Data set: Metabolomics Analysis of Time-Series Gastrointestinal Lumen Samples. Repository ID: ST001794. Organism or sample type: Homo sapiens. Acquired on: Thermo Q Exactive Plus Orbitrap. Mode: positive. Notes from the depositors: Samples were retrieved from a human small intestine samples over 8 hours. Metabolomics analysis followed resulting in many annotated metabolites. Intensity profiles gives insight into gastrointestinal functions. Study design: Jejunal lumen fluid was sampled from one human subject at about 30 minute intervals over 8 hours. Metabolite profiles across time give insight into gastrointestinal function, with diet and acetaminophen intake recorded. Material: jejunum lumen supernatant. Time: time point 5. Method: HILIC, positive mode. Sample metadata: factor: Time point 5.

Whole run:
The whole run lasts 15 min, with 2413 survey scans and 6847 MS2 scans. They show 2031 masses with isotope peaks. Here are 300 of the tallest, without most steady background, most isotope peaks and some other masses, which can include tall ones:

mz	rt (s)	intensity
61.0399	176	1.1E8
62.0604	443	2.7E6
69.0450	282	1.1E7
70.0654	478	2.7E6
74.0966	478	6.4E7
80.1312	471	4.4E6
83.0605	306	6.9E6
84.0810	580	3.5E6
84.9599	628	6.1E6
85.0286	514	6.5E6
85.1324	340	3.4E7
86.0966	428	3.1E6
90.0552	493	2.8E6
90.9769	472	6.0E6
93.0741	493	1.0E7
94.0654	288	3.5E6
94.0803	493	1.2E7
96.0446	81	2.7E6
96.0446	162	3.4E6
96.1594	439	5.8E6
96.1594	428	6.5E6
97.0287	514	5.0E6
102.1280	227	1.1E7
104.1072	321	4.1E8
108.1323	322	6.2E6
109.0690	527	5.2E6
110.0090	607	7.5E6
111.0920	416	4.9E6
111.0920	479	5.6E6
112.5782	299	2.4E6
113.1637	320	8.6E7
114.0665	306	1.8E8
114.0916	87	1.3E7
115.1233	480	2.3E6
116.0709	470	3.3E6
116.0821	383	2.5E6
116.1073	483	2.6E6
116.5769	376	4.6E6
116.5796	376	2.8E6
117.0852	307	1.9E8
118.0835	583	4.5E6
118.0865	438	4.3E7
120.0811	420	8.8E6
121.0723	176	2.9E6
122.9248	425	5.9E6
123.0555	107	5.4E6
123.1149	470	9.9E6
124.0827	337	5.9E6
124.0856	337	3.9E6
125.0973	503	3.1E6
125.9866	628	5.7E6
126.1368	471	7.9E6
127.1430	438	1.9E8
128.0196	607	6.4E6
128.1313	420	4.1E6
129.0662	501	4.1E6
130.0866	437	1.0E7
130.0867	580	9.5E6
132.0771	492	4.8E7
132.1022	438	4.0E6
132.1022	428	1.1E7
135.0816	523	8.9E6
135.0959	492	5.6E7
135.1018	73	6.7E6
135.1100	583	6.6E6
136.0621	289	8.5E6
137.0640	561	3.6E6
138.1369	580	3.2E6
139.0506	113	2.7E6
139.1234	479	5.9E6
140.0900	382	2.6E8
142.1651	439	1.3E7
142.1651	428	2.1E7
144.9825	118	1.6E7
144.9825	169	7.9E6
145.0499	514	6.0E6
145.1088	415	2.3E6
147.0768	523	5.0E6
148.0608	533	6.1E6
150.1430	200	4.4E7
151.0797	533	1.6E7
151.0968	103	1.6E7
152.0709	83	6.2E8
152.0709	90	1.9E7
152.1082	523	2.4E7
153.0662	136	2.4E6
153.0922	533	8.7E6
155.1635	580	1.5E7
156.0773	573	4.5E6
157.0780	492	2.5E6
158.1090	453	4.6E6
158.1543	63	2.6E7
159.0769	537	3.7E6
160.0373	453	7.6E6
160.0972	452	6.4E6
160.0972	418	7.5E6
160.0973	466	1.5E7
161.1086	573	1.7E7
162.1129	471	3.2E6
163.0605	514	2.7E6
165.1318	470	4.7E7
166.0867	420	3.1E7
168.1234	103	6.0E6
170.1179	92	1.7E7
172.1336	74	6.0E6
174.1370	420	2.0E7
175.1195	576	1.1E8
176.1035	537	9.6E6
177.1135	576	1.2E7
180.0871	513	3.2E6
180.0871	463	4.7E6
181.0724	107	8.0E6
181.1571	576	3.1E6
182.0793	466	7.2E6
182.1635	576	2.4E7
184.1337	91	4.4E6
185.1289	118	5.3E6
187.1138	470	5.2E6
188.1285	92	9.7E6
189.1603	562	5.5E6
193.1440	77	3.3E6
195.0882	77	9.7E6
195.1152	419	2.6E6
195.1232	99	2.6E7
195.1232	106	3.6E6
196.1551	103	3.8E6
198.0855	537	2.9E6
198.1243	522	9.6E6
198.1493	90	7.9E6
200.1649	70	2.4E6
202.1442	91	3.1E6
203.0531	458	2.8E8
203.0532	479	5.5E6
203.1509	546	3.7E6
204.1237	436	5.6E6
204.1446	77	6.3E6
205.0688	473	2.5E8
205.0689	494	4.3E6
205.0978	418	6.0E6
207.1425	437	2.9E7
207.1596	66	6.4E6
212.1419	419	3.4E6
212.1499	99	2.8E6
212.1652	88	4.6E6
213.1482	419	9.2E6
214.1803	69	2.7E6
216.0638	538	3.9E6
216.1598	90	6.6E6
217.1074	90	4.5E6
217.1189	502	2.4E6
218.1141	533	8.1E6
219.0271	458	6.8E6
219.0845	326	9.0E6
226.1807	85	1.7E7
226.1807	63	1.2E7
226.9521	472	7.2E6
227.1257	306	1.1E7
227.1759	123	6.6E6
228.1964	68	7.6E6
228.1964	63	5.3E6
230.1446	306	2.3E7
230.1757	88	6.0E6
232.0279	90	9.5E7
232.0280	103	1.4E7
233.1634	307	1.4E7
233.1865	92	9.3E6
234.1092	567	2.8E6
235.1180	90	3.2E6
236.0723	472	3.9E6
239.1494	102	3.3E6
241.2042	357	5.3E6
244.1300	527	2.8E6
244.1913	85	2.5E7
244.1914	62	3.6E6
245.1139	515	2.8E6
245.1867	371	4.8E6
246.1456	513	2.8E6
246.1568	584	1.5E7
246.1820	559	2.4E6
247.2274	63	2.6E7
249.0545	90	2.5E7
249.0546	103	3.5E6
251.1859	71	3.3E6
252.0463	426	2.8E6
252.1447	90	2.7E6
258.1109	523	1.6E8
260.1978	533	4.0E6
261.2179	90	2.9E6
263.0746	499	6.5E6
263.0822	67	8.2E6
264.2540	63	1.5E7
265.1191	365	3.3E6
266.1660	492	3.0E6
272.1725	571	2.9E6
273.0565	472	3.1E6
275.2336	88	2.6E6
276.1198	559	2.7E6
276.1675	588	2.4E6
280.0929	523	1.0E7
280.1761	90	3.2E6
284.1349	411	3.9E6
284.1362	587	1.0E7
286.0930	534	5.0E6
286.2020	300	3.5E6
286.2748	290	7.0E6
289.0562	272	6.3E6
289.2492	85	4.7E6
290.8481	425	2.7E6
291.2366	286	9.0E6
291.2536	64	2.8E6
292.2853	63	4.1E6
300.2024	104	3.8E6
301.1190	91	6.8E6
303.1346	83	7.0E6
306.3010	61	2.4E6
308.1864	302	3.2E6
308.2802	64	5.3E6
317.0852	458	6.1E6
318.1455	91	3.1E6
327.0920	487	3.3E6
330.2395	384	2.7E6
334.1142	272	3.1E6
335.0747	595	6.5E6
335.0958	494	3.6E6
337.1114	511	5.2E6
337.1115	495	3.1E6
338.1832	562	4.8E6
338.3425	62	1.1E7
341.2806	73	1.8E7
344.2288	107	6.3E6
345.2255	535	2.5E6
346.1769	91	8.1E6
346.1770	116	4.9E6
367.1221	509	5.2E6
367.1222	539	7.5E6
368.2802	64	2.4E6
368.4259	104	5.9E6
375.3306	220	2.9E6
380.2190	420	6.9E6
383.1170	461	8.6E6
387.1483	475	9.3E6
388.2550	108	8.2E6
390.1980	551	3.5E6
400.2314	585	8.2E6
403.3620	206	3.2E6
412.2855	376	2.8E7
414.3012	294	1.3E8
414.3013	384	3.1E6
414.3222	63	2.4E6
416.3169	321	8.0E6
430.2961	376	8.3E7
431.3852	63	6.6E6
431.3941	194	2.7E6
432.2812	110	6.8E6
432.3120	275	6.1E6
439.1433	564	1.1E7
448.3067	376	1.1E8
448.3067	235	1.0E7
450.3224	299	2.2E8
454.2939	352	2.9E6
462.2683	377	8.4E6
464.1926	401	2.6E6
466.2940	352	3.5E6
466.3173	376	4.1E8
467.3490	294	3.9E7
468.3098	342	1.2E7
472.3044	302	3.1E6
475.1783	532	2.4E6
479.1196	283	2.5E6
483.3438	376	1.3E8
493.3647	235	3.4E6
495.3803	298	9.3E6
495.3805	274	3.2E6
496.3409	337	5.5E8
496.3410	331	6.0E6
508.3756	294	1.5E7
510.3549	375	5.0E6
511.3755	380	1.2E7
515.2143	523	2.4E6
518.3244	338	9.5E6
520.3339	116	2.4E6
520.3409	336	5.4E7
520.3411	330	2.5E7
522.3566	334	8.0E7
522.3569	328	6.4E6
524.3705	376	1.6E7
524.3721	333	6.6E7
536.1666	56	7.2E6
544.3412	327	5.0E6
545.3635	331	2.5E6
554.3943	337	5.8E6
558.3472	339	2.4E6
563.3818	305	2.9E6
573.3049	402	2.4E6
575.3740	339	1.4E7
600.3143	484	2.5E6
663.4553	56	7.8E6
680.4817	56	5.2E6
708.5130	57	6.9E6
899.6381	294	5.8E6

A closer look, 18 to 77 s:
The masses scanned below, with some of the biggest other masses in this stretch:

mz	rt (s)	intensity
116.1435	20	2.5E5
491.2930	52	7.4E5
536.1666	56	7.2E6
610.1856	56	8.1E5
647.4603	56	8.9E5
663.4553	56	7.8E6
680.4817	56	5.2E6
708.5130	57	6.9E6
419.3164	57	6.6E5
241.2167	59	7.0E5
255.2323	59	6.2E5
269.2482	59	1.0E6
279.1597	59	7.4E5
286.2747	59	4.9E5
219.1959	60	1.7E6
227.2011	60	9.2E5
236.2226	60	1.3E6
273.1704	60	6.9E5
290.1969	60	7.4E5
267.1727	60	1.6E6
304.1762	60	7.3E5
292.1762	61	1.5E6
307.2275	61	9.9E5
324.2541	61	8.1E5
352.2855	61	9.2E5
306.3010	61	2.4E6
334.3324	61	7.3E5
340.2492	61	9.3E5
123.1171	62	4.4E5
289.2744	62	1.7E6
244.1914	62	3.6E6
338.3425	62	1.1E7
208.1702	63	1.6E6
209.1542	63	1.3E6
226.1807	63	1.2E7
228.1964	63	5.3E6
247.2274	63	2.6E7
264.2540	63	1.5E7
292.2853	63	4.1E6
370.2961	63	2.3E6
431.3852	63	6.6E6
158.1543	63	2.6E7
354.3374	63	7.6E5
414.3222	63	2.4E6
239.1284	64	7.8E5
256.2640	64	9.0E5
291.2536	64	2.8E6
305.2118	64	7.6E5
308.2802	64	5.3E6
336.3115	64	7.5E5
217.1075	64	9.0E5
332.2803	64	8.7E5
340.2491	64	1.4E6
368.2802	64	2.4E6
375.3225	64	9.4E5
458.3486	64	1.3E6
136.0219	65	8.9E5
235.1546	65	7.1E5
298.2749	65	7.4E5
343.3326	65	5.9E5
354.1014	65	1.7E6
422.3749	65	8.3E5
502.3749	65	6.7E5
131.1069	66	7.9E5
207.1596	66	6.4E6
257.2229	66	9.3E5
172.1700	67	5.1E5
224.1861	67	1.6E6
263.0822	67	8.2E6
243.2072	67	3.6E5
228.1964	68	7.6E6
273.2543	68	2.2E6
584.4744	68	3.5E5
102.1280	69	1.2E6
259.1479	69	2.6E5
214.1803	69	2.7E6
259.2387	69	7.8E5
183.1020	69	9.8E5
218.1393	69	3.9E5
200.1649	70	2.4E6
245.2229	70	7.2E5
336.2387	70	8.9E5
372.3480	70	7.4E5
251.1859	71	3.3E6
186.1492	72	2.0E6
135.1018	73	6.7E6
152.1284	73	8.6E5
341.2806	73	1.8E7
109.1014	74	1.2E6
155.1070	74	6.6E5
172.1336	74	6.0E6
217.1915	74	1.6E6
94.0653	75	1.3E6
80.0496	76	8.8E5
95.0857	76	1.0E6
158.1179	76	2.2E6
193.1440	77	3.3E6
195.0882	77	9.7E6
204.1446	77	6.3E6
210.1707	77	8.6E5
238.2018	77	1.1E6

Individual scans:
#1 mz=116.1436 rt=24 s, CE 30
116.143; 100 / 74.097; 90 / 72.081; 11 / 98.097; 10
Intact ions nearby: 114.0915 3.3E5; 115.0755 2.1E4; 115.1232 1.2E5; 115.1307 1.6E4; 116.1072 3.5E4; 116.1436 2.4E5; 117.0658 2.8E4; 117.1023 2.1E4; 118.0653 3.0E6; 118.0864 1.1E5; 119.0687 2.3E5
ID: Likely formula C7H17N ([M+H]+, ion C7H18N+). (p = 0.93). Likely class: Organonitrogen compounds.
Fragment ions:
72.081 C4H10N+ (C3H8 lost)
74.097 C4H12N+ (C3H6 lost)
116.143 precursor
Candidates for C7H17N [M+H]+, with the chance of each:
N-methyl-N-propylpropan-1-amine, CCCN(C)CCC, p=0.07
CCCN(CC)CC, p=0.04
none of these, p=0.89

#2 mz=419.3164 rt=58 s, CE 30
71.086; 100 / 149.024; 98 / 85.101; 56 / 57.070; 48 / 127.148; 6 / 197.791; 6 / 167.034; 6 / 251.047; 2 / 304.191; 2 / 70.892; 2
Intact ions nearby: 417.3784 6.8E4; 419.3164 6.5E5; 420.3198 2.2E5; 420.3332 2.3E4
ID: Precursor ion composition C26H43O4+; no structure assigned.
Fragment ions:
57.070 C4H9+
71.086 C5H11+
85.101 C6H13+
127.148 C9H19+
149.024 C8H5O3+
167.034 C8H7O4+

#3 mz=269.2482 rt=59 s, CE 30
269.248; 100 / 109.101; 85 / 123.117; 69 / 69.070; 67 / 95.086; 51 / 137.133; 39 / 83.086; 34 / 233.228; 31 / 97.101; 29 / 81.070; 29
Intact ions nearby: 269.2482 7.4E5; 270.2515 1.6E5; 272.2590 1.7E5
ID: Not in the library, but it fragments like FA 16:1 offset by +14.0157 = +CH2. Formula C17H32O2, [M+H]+. Suggests one more CH2 (methylated form or homolog). The scaffold is a hypothesis.
Fragment ions:
69.070 C5H9+
81.070 C6H9+
83.086 C6H11+
95.086 C7H11+
97.101 C7H13+
109.101 C8H13+
123.117 C9H15+
137.133 C10H17+
233.228 C17H29+ (2 H2O lost)
269.248 precursor

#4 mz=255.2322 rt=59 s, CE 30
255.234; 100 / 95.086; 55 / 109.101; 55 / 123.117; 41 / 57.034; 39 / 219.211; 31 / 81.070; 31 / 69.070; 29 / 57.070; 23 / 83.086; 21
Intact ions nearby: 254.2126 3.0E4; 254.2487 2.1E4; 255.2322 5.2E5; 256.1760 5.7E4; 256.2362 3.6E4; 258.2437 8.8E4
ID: Composition C16H31O2+; not identified further. (p = 1.00).
Fragment ions:
57.034 C3H5O+
57.070 C4H9+
69.070 C5H9+
81.070 C6H9+
83.086 C6H11+
95.086 C7H11+
109.101 C8H13+
123.117 C9H15+
219.211 C16H27+ (2 H2O lost)
255.234 precursor

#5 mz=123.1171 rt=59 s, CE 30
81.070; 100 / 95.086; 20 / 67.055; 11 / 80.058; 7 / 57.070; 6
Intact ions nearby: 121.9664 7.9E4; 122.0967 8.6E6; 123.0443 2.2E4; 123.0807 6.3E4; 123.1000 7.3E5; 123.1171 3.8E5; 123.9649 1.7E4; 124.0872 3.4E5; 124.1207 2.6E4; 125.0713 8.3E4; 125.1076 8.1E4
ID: Composition C9H15+; not identified further. (p = 1.00).
Fragment ions:
57.070 C4H9+ (C5H6 lost)
67.055 C5H7+ (C4H8 lost)
81.070 C6H9+ (C3H6 lost)
95.086 C7H11+ (C2H4 lost)

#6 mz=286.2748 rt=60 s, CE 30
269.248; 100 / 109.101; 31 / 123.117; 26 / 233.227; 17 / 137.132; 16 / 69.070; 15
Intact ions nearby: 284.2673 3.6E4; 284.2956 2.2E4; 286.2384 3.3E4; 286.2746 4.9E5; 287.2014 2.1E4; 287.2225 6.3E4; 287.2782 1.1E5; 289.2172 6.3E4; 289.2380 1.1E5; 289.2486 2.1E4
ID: Appears at about the same time as scan 3, and together they fit one molecule, C17H32O2, as [M+H]+ there and [M+NH4]+ here. So this ion is probably C17H36NO2+.
Fragment ions:
69.070 C5H9+
109.101 C8H13+
123.117 C9H15+
137.132 C10H17+
233.227 C17H29+ (2 H2O + NH3 lost)
269.248 C17H33O2+ (NH3 lost)

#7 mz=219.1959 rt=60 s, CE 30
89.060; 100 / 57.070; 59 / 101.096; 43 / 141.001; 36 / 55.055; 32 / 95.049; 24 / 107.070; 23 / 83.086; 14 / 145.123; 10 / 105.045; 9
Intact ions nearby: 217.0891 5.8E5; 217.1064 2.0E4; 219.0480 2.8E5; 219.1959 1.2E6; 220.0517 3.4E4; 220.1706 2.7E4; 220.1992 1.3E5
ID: Composition C12H27O3+; not identified further. (p = 0.99). Likely class: Organooxygen compounds.
Fragment ions:
55.055 C4H7+
57.070 C4H9+
83.086 C6H11+
101.096 C6H13O+
107.070 C4H11O3+
145.123 C8H17O2+ (C4H10O lost)

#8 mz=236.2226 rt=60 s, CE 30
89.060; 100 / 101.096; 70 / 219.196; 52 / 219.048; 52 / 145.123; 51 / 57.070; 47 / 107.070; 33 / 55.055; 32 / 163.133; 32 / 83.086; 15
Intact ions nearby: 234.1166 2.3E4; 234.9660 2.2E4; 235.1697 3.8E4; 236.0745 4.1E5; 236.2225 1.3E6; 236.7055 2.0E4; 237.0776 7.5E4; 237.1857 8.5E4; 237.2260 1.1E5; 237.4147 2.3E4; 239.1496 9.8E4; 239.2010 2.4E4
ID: Likely 1-[2-(2-butoxyethoxy)ethoxy]butane, CCCCOCCOCCOCCCC (C12H26O3, [M+NH4]+). (p = 0.78). Likely class: Organooxygen compounds.
Fragment ions:
55.055 C4H7+
57.070 C4H9+ (piece *CCCC)
83.086 C6H11+
101.096 C6H13O+ (piece *CCOCCCC)
107.070 C4H11O3+
163.133 C8H19O3+ (piece *OCCOCCOCCCC)
219.196 C12H27O3+ (NH3 lost)
Candidates for C12H26O3 [M+NH4]+, with the chance of each:
1-[2-(2-butoxyethoxy)ethoxy]butane, CCCCOCCOCCOCCCC, p=0.78
none of these, p=0.22

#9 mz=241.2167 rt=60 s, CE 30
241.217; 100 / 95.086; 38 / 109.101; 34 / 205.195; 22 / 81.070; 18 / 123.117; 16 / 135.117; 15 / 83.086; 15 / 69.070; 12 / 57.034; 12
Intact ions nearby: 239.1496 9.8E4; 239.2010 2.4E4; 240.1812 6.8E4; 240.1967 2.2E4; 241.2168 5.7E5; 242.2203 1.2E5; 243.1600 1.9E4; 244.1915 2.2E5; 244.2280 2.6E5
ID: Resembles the [M+H]+ spectrum of FA 18:1 (m/z 283.2632); the precursor differs by -C3H6. Likely C15H28O2, observed as [M+H]+. Suggests C3H6 fewer (shorter chain). The formula is firmer than the structure.
Fragment ions:
57.034 C3H5O+
69.070 C5H9+
81.070 C6H9+
83.086 C6H11+
95.086 C7H11+
109.101 C8H13+
123.117 C9H15+
205.195 C15H25+ (2 H2O lost)
241.217 precursor

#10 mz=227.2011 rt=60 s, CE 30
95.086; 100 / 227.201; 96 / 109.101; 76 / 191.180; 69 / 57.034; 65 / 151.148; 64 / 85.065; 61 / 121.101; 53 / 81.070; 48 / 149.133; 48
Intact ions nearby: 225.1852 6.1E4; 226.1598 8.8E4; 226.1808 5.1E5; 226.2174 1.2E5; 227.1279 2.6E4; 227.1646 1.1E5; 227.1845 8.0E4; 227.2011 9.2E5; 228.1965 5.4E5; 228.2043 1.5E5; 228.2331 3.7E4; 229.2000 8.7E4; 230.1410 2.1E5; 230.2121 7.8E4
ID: Likely formula C14H26O2 ([M+H]+, ion C14H27O2+). (p = 0.92).
Fragment ions:
57.034 C3H5O+
81.070 C6H9+
85.065 C5H9O+
95.086 C7H11+
109.101 C8H13+
121.101 C9H13+
149.133 C11H17+
151.148 C11H19+ (C3H8O2 lost)
191.180 C14H23+ (2 H2O lost)
227.201 precursor

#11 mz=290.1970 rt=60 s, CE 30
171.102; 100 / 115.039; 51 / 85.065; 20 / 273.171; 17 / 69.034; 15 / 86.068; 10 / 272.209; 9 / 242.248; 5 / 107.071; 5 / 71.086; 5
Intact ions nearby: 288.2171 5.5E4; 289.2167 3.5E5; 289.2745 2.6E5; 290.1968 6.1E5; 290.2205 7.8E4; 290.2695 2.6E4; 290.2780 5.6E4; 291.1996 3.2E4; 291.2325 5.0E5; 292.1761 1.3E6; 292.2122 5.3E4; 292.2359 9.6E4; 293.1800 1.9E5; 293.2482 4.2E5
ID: Composition C14H28NO5+; not identified further. (p = 1.00).
Fragment ions:
69.034 C4H5O+
71.086 C5H11+
85.065 C5H9O+
107.071 C4H11O3+
115.039 C5H7O3+
171.102 C9H15O3+
273.171 C14H25O5+ (NH3 lost)

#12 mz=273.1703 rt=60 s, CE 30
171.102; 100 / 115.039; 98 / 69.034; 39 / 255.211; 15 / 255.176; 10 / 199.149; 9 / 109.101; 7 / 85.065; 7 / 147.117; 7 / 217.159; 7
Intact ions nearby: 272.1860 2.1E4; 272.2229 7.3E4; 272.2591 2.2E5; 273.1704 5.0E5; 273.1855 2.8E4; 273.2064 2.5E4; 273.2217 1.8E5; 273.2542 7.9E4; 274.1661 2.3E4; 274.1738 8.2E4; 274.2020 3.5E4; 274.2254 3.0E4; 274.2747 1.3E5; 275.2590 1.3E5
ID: Elutes with scan 11, which has this ion among its fragments, so it may be a piece broken off in the ion source. Going by this scan only: [M+H]+ of C14H24O5; best candidate, uncertain: dibutyl oxolane-2,5-dicarboxylate, CCCCOC(=O)C1CCC(C(=O)OCCCC)O1. (p = 0.52).
Fragment ions:
69.034 C4H5O+
85.065 C5H9O+
109.101 C8H13+
115.039 C5H7O3+
147.117 C11H15+
171.102 C9H15O3+
Candidates for C14H24O5 [M+H]+, with the chance of each:
dibutyl oxolane-2,5-dicarboxylate, CCCCOC(=O)C1CCC(C(=O)OCCCC)O1, p=0.52
bis(2-methylpropyl) oxolane-2,5-dicarboxylate, CC(C)COC(=O)C1CCC(C(=O)OCC(C)C)O1, p=0.06
none of these, p=0.42

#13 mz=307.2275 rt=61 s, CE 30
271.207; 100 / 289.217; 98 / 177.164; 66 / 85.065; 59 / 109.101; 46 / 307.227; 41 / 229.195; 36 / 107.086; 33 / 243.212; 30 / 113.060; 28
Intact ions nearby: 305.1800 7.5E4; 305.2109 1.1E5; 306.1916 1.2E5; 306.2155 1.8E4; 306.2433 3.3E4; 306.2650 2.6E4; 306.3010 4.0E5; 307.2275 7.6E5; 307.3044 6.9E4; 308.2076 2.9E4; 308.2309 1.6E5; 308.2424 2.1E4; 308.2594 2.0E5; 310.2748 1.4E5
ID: Composition C19H31O3+; not identified further. (p = 1.00).
Fragment ions:
85.065 C5H9O+
107.086 C8H11+
109.101 C8H13+
113.060 C6H9O2+
177.164 C13H21+
229.195 C17H25+ (C2H6O3 lost)
243.212 C18H27+ (CH2O2 + H2O lost)
271.207 C19H27O+ (2 H2O lost)
289.217 C19H29O2+ (H2O lost)
307.227 precursor

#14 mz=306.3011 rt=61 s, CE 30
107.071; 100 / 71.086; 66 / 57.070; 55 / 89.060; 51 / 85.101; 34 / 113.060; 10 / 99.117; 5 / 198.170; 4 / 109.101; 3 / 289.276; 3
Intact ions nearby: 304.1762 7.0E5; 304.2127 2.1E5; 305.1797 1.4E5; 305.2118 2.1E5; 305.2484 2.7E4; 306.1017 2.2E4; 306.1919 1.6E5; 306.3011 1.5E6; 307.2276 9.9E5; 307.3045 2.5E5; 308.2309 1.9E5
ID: Likely formula C17H36O3 ([M+NH4]+, ion C17H40NO3+). (p = 0.97). Likely class: Organooxygen compounds.
Fragment ions:
57.070 C4H9+
71.086 C5H11+
85.101 C6H13+
99.117 C7H15+
107.071 C4H11O3+
Candidates for C17H36O3 [M+NH4]+, with the chance of each:
2-(2-tridecoxyethoxy)ethanol, CCCCCCCCCCCCCOCCOCCO, p=0.16
none of these, p=0.84

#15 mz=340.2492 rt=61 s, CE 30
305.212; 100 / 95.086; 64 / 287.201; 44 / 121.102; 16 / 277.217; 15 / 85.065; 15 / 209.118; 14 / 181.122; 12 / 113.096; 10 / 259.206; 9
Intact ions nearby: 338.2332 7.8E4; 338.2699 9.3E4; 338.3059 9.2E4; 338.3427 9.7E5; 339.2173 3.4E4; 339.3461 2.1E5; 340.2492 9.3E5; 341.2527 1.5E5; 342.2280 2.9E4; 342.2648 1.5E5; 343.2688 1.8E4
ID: Composition C19H34NO4+; not identified further. (p = 1.00).
Fragment ions:
85.065 C5H9O+
95.086 C7H11+
113.096 C7H13O+
121.102 C9H13+
181.122 C11H17O2+
209.118 C12H17O3+
259.206 C18H27O+
277.217 C18H29O2+ (CH5NO2 lost)
287.201 C19H27O2+ (2 H2O + NH3 lost)
305.212 C19H29O3+ (H2O + NH3 lost)

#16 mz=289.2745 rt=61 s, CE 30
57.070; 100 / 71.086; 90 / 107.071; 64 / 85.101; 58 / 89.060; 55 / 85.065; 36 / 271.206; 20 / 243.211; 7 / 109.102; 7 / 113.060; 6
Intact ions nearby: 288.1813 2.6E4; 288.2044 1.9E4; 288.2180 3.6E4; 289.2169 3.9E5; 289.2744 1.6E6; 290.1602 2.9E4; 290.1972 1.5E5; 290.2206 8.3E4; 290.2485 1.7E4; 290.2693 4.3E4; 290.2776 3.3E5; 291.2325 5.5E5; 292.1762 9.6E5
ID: Comes out with scan 14, and the two masses fit one molecule, C17H36O3, as [M+NH4]+ there and [M+H]+ here. That would make the ion C17H37O3+.
Fragment ions:
57.070 C4H9+
71.086 C5H11+
85.065 C5H9O+
85.101 C6H13+
107.071 C4H11O3+
109.102 C8H13+
Candidates for C17H36O3 [M+H]+, with the chance of each:
2-(2-tridecoxyethoxy)ethanol, CCCCCCCCCCCCCOCCOCCO, p=0.27
none of these, p=0.73

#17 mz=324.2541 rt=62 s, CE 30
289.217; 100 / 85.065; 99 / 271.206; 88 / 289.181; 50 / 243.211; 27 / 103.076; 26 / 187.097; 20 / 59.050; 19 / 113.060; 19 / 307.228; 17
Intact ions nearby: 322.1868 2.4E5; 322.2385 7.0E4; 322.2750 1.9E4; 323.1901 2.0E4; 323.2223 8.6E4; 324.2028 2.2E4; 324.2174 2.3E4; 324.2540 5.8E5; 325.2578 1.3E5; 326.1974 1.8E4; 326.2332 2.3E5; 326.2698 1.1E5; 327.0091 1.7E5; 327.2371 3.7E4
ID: Likely Oxandrolone, CC12COC(=O)CC1CCC1C2CCC2(C)C1CCC2(C)O (C19H30O3, [M+NH4]+). (p = 0.84). Likely class: Steroids and steroid derivatives.
Fragment ions:
59.050 C3H7O+
85.065 C5H9O+
103.076 C5H11O2+
113.060 C6H9O2+
243.211 C18H27+
271.206 C19H27O+ (2 H2O + NH3 lost)
289.217 C19H29O2+ (H2O + NH3 lost)
307.228 C19H31O3+ (NH3 lost)
Candidates for C19H30O3 [M+NH4]+, with the chance of each:
Oxandrolone, CC12COC(=O)CC1CCC1C2CCC2(C)C1CCC2(C)O, p=0.84
16-alpha-hydroxyandrosterone, CC12CCC3C(CCC4CC(O)CCC43C)C1CC(O)C2=O, p=0.04
CC1CCC2C3CCC4CC(=O)OC(O)C4(C)C3CCC12C, p=0.03
none of these, p=0.09

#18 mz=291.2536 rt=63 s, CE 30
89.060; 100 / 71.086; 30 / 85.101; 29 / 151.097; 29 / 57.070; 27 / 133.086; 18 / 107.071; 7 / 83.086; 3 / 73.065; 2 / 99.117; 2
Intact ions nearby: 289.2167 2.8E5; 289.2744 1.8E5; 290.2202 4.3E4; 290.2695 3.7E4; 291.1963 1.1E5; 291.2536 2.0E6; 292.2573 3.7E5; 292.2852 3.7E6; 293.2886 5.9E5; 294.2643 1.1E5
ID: Composition C16H35O4+; not identified further. (p = 1.00). Likely class: Organooxygen compounds.
Fragment ions:
57.070 C4H9+
71.086 C5H11+
85.101 C6H13+
107.071 C4H11O3+
151.097 C6H15O4+

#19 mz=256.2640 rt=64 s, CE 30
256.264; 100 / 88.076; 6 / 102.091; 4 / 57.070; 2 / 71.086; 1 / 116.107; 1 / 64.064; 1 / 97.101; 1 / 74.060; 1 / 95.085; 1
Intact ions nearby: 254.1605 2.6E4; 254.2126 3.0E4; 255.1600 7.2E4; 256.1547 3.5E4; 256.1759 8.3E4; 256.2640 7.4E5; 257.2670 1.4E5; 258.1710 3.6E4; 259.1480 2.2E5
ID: [M+H]+ of C16H33NO; probably Palmitamide, CCCCCCCCCCCCCCCC(N)=O or a near isomer. (p = 0.87). Likely class: Fatty Acyls.
Fragment ions:
57.070 C4H9+
71.086 C5H11+
74.060 C3H8NO+
88.076 C4H10NO+
95.085 C7H11+
97.101 C7H13+
102.091 C5H12NO+
116.107 C6H14NO+
256.264 precursor

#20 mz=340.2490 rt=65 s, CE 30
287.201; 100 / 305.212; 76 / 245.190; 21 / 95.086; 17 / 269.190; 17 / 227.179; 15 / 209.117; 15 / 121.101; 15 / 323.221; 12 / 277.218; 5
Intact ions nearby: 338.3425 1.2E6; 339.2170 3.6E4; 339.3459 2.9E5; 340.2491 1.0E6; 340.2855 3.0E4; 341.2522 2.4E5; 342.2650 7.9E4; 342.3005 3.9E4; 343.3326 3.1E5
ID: Likely formula C19H30O4 ([M+NH4]+, ion C19H34NO4+). (p = 0.98).
Fragment ions:
95.086 C7H11+
121.101 C9H13+
209.117 C12H17O3+
227.179 C17H23+
245.190 C17H25O+
269.190 C19H25O+
287.201 C19H27O2+ (2 H2O + NH3 lost)
305.212 C19H29O3+ (H2O + NH3 lost)

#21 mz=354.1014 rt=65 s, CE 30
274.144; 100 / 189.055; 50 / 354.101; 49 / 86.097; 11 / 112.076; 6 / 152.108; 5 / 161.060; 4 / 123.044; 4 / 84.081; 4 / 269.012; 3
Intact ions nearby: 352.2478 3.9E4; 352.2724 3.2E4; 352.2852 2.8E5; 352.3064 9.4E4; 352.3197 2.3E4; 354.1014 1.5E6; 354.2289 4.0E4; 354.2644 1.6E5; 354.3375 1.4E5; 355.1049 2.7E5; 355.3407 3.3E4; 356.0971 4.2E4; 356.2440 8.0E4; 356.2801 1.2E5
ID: Likely formula C16H19NO6S ([M+H]+, ion C16H20NO6S+). (p = 0.96).
Fragment ions:
86.097 C5H12N+
112.076 C6H10NO+
123.044 C7H7O2+
152.108 C9H14NO+
161.060 C10H9O2+
189.055 C11H9O3+
274.144 C16H20NO3+ (SO3 lost)
354.101 precursor
Candidates for C16H19NO6S [M+H]+, with the chance of each:
O=C(C=CC=Cc1ccc(O)c(OS(=O)(=O)O)c1)N1CCCCC1 (in silico), p=0.08
O=C(C=CC=Cc1ccc(OS(=O)(=O)O)c(O)c1)N1CCCCC1 (in silico), p=0.07
none of these, p=0.85

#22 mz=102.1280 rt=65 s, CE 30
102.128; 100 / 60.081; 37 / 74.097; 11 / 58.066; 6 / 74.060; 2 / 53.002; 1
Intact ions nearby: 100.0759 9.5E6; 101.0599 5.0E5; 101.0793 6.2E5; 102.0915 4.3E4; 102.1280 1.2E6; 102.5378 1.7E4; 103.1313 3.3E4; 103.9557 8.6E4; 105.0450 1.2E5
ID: Composition C6H16N+; not identified further. (p = 1.00). Likely class: Organonitrogen compounds.
Fragment ions:
58.066 C3H8N+ (C3H8 lost)
60.081 C3H10N+ (C3H6 lost)
74.097 C4H12N+ (C2H4 lost)
102.128 precursor

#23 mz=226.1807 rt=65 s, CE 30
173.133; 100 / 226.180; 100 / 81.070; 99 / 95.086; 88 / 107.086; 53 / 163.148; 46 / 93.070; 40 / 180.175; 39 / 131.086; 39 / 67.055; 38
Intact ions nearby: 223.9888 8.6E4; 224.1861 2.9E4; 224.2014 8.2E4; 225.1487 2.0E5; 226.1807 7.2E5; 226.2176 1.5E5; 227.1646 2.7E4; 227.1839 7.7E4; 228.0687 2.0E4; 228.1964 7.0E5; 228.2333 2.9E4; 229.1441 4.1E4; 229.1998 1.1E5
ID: Composition C13H24NO2+; not identified further. (p = 1.00).
Fragment ions:
67.055 C5H7+
81.070 C6H9+
93.070 C7H9+
95.086 C7H11+
107.086 C8H11+
131.086 C10H11+
163.148 C12H19+ (CH5NO2 lost)
173.133 C13H17+ (2 H2O + NH3 lost)
180.175 C12H22N+ (CH2O2 lost)
226.180 precursor

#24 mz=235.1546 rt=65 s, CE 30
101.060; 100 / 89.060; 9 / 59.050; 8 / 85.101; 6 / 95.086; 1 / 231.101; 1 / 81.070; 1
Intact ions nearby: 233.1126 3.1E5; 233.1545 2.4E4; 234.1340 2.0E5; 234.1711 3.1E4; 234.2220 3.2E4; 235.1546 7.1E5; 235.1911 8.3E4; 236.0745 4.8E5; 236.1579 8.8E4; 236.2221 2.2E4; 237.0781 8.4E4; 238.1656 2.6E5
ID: Likely formula C11H22O5 ([M+H]+, ion C11H23O5+). (p = 0.97).
Fragment ions:
59.050 C3H7O+
85.101 C6H13+
89.060 C4H9O2+
101.060 C5H9O2+

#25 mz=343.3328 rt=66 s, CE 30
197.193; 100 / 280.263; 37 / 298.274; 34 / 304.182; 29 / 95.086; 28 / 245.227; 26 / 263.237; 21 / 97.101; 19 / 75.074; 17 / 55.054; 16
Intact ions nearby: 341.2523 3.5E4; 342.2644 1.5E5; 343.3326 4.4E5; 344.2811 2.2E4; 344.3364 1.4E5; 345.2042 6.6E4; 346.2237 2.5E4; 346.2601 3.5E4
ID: Best ion formula, uncertain: C20H43N2O2+. This ion alone may not settle the call. Much of the strong signal is not assigned to this ion.

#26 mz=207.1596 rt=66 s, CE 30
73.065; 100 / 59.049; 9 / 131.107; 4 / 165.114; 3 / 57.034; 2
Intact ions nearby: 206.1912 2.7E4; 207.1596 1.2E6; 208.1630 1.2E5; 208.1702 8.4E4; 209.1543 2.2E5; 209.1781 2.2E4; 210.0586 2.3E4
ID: Composition C10H23O4+; not identified further. (p = 1.00). Likely class: Organooxygen compounds.
Fragment ions:
59.049 C3H7O+
73.065 C4H9O+

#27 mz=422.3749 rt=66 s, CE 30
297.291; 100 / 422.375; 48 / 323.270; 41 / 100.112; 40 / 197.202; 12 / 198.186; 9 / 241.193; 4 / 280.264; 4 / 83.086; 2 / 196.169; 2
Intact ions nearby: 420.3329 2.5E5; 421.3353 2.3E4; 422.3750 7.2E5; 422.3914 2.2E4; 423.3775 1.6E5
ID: Likely formula C25H47N3O2 ([M+H]+, ion C25H48N3O2+). (p = 0.98).
Fragment ions:
100.112 C6H14N+
197.202 C12H25N2+
198.186 C12H24NO+
297.291 C18H37N2O+
323.270 C19H35N2O2+ (C6H13N lost)
422.375 precursor
Candidates for C25H47N3O2 [M+H]+, with the chance of each:
O=C(CCCCCCCCCCCNC(=O)NC1CCCCC1)NC1CCCCC1 (in silico), p=0.23
none of these, p=0.77

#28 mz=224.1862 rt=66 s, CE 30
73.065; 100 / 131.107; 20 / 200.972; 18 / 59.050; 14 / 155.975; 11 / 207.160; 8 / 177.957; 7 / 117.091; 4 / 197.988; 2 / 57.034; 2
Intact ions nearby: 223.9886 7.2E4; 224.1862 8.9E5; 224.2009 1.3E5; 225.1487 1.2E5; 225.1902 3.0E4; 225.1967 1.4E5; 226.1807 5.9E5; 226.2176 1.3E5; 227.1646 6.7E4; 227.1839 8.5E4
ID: Likely formula C10H22O4 ([M+NH4]+, ion C10H26NO4+). (p = 0.98). Likely class: Organooxygen compounds.
Fragment ions:
59.050 C3H7O+
73.065 C4H9O+
131.107 C7H15O2+
207.160 C10H23O4+ (NH3 lost)
Candidates for C10H22O4 [M+NH4]+, with the chance of each:
COCC(C)OCC(C)OCC(C)O, p=0.25
none of these, p=0.75

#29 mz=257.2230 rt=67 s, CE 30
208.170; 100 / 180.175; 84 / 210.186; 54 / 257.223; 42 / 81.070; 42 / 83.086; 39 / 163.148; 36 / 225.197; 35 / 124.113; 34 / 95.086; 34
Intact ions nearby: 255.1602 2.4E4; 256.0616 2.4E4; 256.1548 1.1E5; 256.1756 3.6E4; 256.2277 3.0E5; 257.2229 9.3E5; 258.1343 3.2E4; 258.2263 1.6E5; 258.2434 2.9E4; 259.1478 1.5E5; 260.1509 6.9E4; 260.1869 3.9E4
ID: Formula only (level 4): ion C14H29N2O2+; adduct uncertain.
Fragment ions:
81.070 C6H9+
83.086 C6H11+
95.086 C7H11+
124.113 C8H14N+
163.148 C12H19+
180.175 C12H22N+ (C2H7NO2 lost)
208.170 C13H22NO+
210.186 C13H24NO+ (CH5NO lost)
225.197 C13H25N2O+ (CH4O lost)
257.223 precursor

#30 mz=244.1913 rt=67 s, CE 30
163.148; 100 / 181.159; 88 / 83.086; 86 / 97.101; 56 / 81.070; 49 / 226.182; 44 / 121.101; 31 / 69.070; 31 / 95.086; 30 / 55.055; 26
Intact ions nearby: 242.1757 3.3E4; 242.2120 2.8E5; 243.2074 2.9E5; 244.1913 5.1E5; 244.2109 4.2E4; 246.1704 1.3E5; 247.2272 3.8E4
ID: Likely formula C13H25NO3 ([M+H]+, ion C13H26NO3+). (p = 0.91). Likely class: Fatty Acyls.
Fragment ions:
55.055 C4H7+
69.070 C5H9+
81.070 C6H9+
83.086 C6H11+
95.086 C7H11+
97.101 C7H13+
121.101 C9H13+
163.148 C12H19+
181.159 C12H21O+ (CH5NO2 lost)
226.182 C13H24NO2+ (H2O lost)
Candidates for C13H25NO3 [M+H]+, with the chance of each:
13-amino-13-oxotridecanoic acid, NC(=O)CCCCCCCCCCCC(=O)O (in silico), p=0.13
none of these, p=0.87

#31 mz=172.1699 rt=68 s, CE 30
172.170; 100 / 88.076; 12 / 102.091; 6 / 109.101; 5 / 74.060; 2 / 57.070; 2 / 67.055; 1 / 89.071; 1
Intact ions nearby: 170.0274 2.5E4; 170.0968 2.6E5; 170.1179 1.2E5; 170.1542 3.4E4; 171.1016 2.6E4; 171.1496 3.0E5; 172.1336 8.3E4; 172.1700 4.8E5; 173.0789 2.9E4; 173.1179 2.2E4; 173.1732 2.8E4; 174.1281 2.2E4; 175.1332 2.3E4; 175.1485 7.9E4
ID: Likely formula C10H21NO ([M+H]+, ion C10H22NO+). (p = 0.94).
Fragment ions:
57.070 C4H9+
67.055 C5H7+
74.060 C3H8NO+ (C7H14 lost)
88.076 C4H10NO+ (C6H12 lost)
102.091 C5H12NO+ (C5H10 lost)
109.101 C8H13+
172.170 precursor
Candidates for C10H21NO [M+H]+, with the chance of each:
Decanamide, CCCCCCCCCC(N)=O, p=0.23
none of these, p=0.77

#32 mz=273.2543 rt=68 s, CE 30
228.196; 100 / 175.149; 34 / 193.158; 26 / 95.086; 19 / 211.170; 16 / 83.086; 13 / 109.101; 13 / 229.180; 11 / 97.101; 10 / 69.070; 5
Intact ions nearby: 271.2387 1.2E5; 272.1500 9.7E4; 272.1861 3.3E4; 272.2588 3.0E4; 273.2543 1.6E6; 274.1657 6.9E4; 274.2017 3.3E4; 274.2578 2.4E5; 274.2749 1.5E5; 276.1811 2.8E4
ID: Composition C15H33N2O2+; not identified further. This ion alone may not settle the call. (p = 0.98).
Fragment ions:
69.070 C5H9+
83.086 C6H11+
95.086 C7H11+
97.101 C7H13+
109.101 C8H13+
228.196 C13H26NO2+ (C2H7N lost)

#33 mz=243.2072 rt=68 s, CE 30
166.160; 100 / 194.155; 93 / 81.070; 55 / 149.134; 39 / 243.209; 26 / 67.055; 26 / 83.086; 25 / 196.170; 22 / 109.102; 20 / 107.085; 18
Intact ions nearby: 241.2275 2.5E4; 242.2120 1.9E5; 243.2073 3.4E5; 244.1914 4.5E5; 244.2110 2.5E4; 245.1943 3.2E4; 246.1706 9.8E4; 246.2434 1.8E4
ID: Composition C13H27N2O2+; not identified further. This ion alone may not settle the call. (p = 0.98).
Fragment ions:
67.055 C5H7+
81.070 C6H9+
83.086 C6H11+
107.085 C8H11+
109.102 C8H13+
166.160 C11H20N+ (C2H7NO2 lost)
194.155 C12H20NO+
196.170 C12H22NO+ (CH5NO lost)
243.209 precursor

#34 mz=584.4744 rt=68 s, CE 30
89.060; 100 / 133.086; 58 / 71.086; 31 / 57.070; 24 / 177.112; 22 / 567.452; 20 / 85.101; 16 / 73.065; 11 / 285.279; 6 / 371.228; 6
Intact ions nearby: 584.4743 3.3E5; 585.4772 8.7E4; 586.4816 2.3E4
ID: Tentatively CCCCCCCCCCCCCCOCCOCCOCCOCCOCCOCCOCCOCCO or a related isomer (C30H62O9, [M+NH4]+). (p = 0.59). Likely class: Organooxygen compounds.
Fragment ions:
57.070 C4H9+
71.086 C5H11+
73.065 C4H9O+
85.101 C6H13+
89.060 C4H9O2+
133.086 C6H13O3+
177.112 C8H17O4+
285.279 C18H37O2+
371.228 C16H35O9+

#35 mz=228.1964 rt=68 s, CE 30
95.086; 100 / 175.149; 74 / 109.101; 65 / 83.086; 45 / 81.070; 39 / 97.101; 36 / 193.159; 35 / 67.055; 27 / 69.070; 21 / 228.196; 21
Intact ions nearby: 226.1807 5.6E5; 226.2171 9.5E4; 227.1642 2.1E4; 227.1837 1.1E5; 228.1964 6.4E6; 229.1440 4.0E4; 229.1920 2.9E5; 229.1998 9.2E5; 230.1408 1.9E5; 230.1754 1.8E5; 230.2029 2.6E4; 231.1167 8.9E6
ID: Composition C13H26NO2+; not identified further. (p = 1.00). Likely class: Fatty Acyls.
Fragment ions:
67.055 C5H7+
69.070 C5H9+
81.070 C6H9+
83.086 C6H11+
95.086 C7H11+
97.101 C7H13+
109.101 C8H13+
175.149 C13H19+ (2 H2O + NH3 lost)
193.159 C13H21O+ (H2O + NH3 lost)
228.196 precursor

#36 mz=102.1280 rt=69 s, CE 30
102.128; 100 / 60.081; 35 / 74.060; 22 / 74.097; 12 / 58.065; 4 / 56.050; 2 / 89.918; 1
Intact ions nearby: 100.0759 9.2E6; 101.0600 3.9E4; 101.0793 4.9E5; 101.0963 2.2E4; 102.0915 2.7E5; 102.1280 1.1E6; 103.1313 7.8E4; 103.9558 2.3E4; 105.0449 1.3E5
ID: Composition C6H16N+; not identified further. (p = 1.00). Likely class: Organonitrogen compounds.
Fragment ions:
58.065 C3H8N+ (C3H8 lost)
60.081 C3H10N+ (C3H6 lost)
74.097 C4H12N+ (C2H4 lost)
102.128 precursor

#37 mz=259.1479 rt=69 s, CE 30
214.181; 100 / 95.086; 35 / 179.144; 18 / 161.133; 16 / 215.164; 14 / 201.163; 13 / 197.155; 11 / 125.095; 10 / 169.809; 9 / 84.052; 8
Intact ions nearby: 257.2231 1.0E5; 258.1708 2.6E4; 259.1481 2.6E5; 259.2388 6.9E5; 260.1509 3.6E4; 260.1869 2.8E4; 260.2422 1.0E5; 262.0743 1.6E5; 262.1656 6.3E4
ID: Fragments with one fitting formula: 95.086 C7H11+. The spectrum may be mixed.

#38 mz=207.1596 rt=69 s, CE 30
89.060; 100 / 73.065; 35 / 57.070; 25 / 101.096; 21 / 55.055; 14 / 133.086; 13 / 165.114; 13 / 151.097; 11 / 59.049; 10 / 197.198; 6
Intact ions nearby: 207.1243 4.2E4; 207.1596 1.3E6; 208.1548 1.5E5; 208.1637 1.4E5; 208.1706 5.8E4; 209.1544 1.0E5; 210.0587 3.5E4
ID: Elutes with scan 28, and together they fit one molecule, C10H22O4, as [M+NH4]+ there and [M+H]+ here. The ion is then C10H23O4+.
Fragment ions:
55.055 C4H7+
57.070 C4H9+
59.049 C3H7O+
73.065 C4H9O+
89.060 C4H9O2+
101.096 C6H13O+
133.086 C6H13O3+ (C4H10O lost)
151.097 C6H15O4+ (C4H8 lost)

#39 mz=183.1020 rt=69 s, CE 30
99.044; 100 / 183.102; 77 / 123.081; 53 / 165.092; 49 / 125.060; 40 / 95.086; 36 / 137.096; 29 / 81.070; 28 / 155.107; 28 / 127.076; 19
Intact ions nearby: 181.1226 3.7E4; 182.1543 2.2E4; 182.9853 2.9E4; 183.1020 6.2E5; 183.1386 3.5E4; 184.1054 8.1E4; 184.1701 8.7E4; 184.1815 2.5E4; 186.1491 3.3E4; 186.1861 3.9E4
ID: Composition C10H15O3+; not identified further. (p = 1.00).
Fragment ions:
81.070 C6H9+
95.086 C7H11+ (C3H4O3 lost)
99.044 C5H7O2+ (C5H8O lost)
123.081 C8H11O+ (C2H4O2 lost)
125.060 C7H9O2+ (C3H6O lost)
127.076 C7H11O2+ (C3H4O lost)
137.096 C9H13O+ (CH2O2 lost)
155.107 C9H15O2+ (CO lost)
165.092 C10H13O2+ (H2O lost)
183.102 precursor

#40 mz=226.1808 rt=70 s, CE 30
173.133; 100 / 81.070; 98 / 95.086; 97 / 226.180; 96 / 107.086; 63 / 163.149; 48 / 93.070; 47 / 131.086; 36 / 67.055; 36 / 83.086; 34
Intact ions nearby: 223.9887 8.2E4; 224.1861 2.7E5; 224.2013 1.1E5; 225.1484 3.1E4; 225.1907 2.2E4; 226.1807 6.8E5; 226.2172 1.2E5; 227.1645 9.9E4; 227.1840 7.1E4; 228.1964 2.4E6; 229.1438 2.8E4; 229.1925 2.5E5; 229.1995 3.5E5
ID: Elutes with scan 30, and together they fit one molecule, C13H25NO3, as [M+H]+ there and [M+H-H2O]+ here. That would make the ion C13H24NO2+.
Fragment ions:
67.055 C5H7+
81.070 C6H9+
83.086 C6H11+
93.070 C7H9+
95.086 C7H11+
107.086 C8H11+
131.086 C10H11+
163.149 C12H19+ (CH5NO2 lost)
173.133 C13H17+ (2 H2O + NH3 lost)
226.180 precursor

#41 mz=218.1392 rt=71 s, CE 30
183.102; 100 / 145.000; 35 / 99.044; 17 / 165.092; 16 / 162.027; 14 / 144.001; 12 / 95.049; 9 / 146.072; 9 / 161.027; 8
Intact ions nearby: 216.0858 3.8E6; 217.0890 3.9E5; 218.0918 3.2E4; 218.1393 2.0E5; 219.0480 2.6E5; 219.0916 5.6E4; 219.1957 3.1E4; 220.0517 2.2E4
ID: Best ion formula, uncertain: C10H20NO4+. This spectrum alone may not be enough to confirm it. (p = 0.83).
Fragment ions:
95.049 C6H7O+
99.044 C5H7O2+
165.092 C10H13O2+ (2 H2O + NH3 lost)
183.102 C10H15O3+ (H2O + NH3 lost)
Candidates for C10H16O4 [M+NH4]+, with the chance of each:
6,9-dioxo-decanoic acid, CC(=O)CCC(=O)CCCCC(=O)O, p=0.32
none of these, p=0.68

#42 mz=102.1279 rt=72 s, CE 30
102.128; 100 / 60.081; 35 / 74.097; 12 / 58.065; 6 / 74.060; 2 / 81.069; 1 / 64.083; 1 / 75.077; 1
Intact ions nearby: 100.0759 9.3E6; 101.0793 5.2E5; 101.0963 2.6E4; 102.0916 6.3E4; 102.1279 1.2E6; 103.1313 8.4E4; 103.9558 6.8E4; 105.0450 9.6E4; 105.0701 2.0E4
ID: Composition C6H16N+; not identified further. (p = 1.00). Likely class: Organonitrogen compounds.
Fragment ions:
58.065 C3H8N+ (C3H8 lost)
60.081 C3H10N+ (C3H6 lost)
74.097 C4H12N+ (C2H4 lost)
102.128 precursor

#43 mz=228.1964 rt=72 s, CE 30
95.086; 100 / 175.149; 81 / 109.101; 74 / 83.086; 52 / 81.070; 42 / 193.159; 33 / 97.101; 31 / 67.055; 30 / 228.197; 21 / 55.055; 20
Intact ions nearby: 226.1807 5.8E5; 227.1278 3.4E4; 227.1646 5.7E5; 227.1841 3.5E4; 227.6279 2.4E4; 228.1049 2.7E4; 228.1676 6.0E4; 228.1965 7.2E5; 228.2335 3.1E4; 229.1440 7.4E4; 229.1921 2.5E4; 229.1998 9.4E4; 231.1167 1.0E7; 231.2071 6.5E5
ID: Composition C13H26NO2+; not identified further. (p = 1.00). Likely class: Fatty Acyls.
Fragment ions:
55.055 C4H7+
67.055 C5H7+
81.070 C6H9+
83.086 C6H11+
95.086 C7H11+
97.101 C7H13+
109.101 C8H13+
175.149 C13H19+ (2 H2O + NH3 lost)
193.159 C13H21O+ (H2O + NH3 lost)
228.197 precursor

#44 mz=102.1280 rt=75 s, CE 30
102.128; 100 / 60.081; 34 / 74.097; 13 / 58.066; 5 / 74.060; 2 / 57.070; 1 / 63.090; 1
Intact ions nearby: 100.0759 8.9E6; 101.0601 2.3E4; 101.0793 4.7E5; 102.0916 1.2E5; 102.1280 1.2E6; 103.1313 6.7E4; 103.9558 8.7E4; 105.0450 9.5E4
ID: Composition C6H16N+; not identified further. (p = 1.00). Likely class: Organonitrogen compounds.
Fragment ions:
57.070 C4H9+ (C2H7N lost)
58.066 C3H8N+ (C3H8 lost)
60.081 C3H10N+ (C3H6 lost)
74.097 C4H12N+ (C2H4 lost)
102.128 precursor

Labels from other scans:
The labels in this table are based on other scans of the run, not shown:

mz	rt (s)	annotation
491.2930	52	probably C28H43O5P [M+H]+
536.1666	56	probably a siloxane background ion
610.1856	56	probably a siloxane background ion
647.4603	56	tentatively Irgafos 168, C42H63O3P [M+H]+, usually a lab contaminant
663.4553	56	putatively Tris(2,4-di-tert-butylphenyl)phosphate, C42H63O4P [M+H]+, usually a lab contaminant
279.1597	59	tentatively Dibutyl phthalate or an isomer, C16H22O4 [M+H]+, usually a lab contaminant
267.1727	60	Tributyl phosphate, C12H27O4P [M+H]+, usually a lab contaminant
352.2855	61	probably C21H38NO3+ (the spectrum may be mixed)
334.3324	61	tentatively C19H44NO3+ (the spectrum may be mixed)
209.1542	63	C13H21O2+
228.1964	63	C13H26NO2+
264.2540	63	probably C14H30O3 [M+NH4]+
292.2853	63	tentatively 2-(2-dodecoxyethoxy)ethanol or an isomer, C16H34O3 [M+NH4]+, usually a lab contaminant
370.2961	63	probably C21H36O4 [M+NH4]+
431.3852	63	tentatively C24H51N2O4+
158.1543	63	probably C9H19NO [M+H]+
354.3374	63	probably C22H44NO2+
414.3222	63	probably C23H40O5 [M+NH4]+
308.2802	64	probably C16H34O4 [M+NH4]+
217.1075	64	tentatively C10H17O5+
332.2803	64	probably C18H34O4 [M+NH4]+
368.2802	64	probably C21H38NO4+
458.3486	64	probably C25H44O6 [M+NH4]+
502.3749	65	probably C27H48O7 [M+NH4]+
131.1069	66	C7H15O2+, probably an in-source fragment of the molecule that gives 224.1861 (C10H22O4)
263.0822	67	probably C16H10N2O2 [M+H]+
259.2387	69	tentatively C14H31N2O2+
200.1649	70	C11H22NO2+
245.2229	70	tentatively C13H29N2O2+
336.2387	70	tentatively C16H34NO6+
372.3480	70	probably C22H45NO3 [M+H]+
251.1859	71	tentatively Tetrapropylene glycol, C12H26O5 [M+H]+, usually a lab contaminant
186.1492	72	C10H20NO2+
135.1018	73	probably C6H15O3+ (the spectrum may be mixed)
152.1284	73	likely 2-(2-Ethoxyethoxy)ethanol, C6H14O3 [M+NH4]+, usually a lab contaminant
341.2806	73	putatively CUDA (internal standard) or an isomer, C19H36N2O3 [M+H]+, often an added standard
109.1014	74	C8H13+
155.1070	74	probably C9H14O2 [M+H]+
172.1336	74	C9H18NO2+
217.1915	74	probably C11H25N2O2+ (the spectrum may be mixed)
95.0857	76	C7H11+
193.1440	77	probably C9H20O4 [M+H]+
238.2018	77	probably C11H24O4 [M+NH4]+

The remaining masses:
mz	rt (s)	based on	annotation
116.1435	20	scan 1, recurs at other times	probably C7H17N [M+H]+ (perhaps background, or a peak's tail)
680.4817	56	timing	probably [M+NH4]+ of the molecule that gives 663.4553 (putatively Tris(2,4-di-tert-butylphenyl)phosphate), usually a lab contaminant
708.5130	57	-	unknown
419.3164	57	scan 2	C26H43O4+
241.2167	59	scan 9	probably C15H28O2 [M+H]+
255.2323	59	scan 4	C16H31O2+
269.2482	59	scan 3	probably C17H32O2 [M+H]+
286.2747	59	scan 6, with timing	probably [M+NH4]+ of the molecule that gives 269.2482 (C17H32O2)
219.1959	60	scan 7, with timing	probably [M+H]+ of the molecule that gives 236.2226 (likely 1-[2-(2-butoxyethoxy)ethoxy]butane), usually a lab contaminant
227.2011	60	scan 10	probably C14H26O2 [M+H]+
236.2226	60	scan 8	likely 1-[2-(2-butoxyethoxy)ethoxy]butane, C12H26O3 [M+NH4]+, usually a lab contaminant
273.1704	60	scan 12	tentatively dibutyl oxolane-2,5-dicarboxylate, C14H24O5 [M+H]+
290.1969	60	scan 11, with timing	probably [M+NH4]+ of the molecule that gives 273.1704 (tentatively dibutyl oxolane-2,5-dicarboxylate)
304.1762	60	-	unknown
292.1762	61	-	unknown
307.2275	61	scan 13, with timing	probably [M+H]+ of the molecule that gives 324.2541 (likely Oxandrolone)
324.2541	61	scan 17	likely Oxandrolone, C19H30O3 [M+NH4]+
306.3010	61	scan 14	probably C17H36O3 [M+NH4]+
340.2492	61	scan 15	C19H34NO4+
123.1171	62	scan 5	C9H15+
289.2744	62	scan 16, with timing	probably [M+H]+ of the molecule that gives 306.3010 (C17H36O3)
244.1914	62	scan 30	probably C13H25NO3 [M+H]+
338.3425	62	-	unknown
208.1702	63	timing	probably [M+H-2H2O]+ of the molecule that gives 244.1914 (C13H25NO3)
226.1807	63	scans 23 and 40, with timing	probably [M+H-H2O]+ of the molecule that gives 244.1914 (C13H25NO3)
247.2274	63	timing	probably [M+H]+ of the molecule that gives 264.2540 (C14H30O3)
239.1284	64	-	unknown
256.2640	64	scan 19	likely Palmitamide or an isomer, C16H33NO [M+H]+, usually a lab contaminant
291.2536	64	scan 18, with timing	probably [M+H]+ of the molecule that gives 308.2802 (C16H34O4)
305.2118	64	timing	probably [M+H-H2O]+ of the molecule that gives 340.2491 (C19H30O4)
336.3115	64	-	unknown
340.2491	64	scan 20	probably C19H30O4 [M+NH4]+
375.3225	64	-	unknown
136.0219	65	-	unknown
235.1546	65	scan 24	probably C11H22O5 [M+H]+
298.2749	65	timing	probably an in-source fragment of the molecule that gives 343.3326 (tentatively C20H43N2O2+)
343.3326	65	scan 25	tentatively C20H43N2O2+ (the spectrum may be mixed)
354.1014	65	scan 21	probably C16H19NO6S [M+H]+
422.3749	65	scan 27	probably C25H47N3O2 [M+H]+
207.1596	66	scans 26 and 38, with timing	probably [M+H]+ of the molecule that gives 224.1861 (C10H22O4)
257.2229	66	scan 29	C14H29N2O2+
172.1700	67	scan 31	probably C10H21NO [M+H]+
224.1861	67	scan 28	probably C10H22O4 [M+NH4]+
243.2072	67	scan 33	probably C13H27N2O2+
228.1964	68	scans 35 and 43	C13H26NO2+
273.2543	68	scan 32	probably C15H33N2O2+
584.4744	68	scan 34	tentatively CCCCCCCCCCCCCCOCCOCCOCCOCCOCCOCCOCCOCCO or an isomer, C30H62O9 [M+NH4]+, usually a lab contaminant
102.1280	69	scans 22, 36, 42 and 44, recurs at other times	C6H16N+ (perhaps background, or a peak's tail)
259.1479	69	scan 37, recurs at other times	unknown (perhaps background, or a peak's tail)
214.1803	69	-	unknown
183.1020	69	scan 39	C10H15O3+
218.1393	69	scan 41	tentatively C10H20NO4+
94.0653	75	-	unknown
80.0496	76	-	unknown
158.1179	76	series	likely a PEG-type polymer or detergent, one of a series 44.026 Da apart in neutral mass
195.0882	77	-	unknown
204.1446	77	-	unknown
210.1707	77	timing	probably [M+NH4]+ of the molecule that gives 193.1440 (C9H20O4)

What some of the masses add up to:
- At 56 s, 2 masses probably come from one molecule, putatively Tris(2,4-di-tert-butylphenyl)phosphate (C42H63O4P), usually a lab contaminant: 663.4553 [M+H]+ and 680.4817 [M+NH4]+.
- At 59 s, 2 masses probably come from one molecule, C17H32O2: 269.2482 [M+H]+ and 286.2747 [M+NH4]+.
- At 60 s, 2 masses probably come from one molecule, likely 1-[2-(2-butoxyethoxy)ethoxy]butane (C12H26O3), usually a lab contaminant: 236.2226 [M+NH4]+ and 219.1959 [M+H]+.
- At 60 s, 2 masses probably come from one molecule, tentatively dibutyl oxolane-2,5-dicarboxylate (C14H24O5): 273.1704 [M+H]+ and 290.1969 [M+NH4]+.
- At 61 s, 2 masses probably come from one molecule, likely Oxandrolone (C19H30O3): 324.2541 [M+NH4]+ and 307.2275 [M+H]+.
- At 61 s, 2 masses probably come from one molecule, C17H36O3: 306.3010 [M+NH4]+ and 289.2744 [M+H]+.
- At 62 s, 3 masses probably come from one molecule, C13H25NO3: 244.1914 [M+H]+, 226.1807 [M+H-H2O]+ and 208.1702 [M+H-2H2O]+.
- At 63 s, 2 masses probably come from one molecule, C14H30O3: 264.2540 [M+NH4]+ and 247.2274 [M+H]+.
- At 64 s, 2 masses probably come from one molecule, C16H34O4: 308.2802 [M+NH4]+ and 291.2536 [M+H]+.
- At 64 s, 2 masses probably come from one molecule, C19H30O4: 340.2491 [M+NH4]+ and 305.2118 [M+H-H2O]+.
- At 67 s, 3 masses probably come from one molecule, C10H22O4: 224.1861 [M+NH4]+, 207.1596 [M+H]+ and 131.1069 fragment.
- At 77 s, 2 masses probably come from one molecule, C9H20O4: 193.1440 [M+H]+ and 210.1707 [M+NH4]+.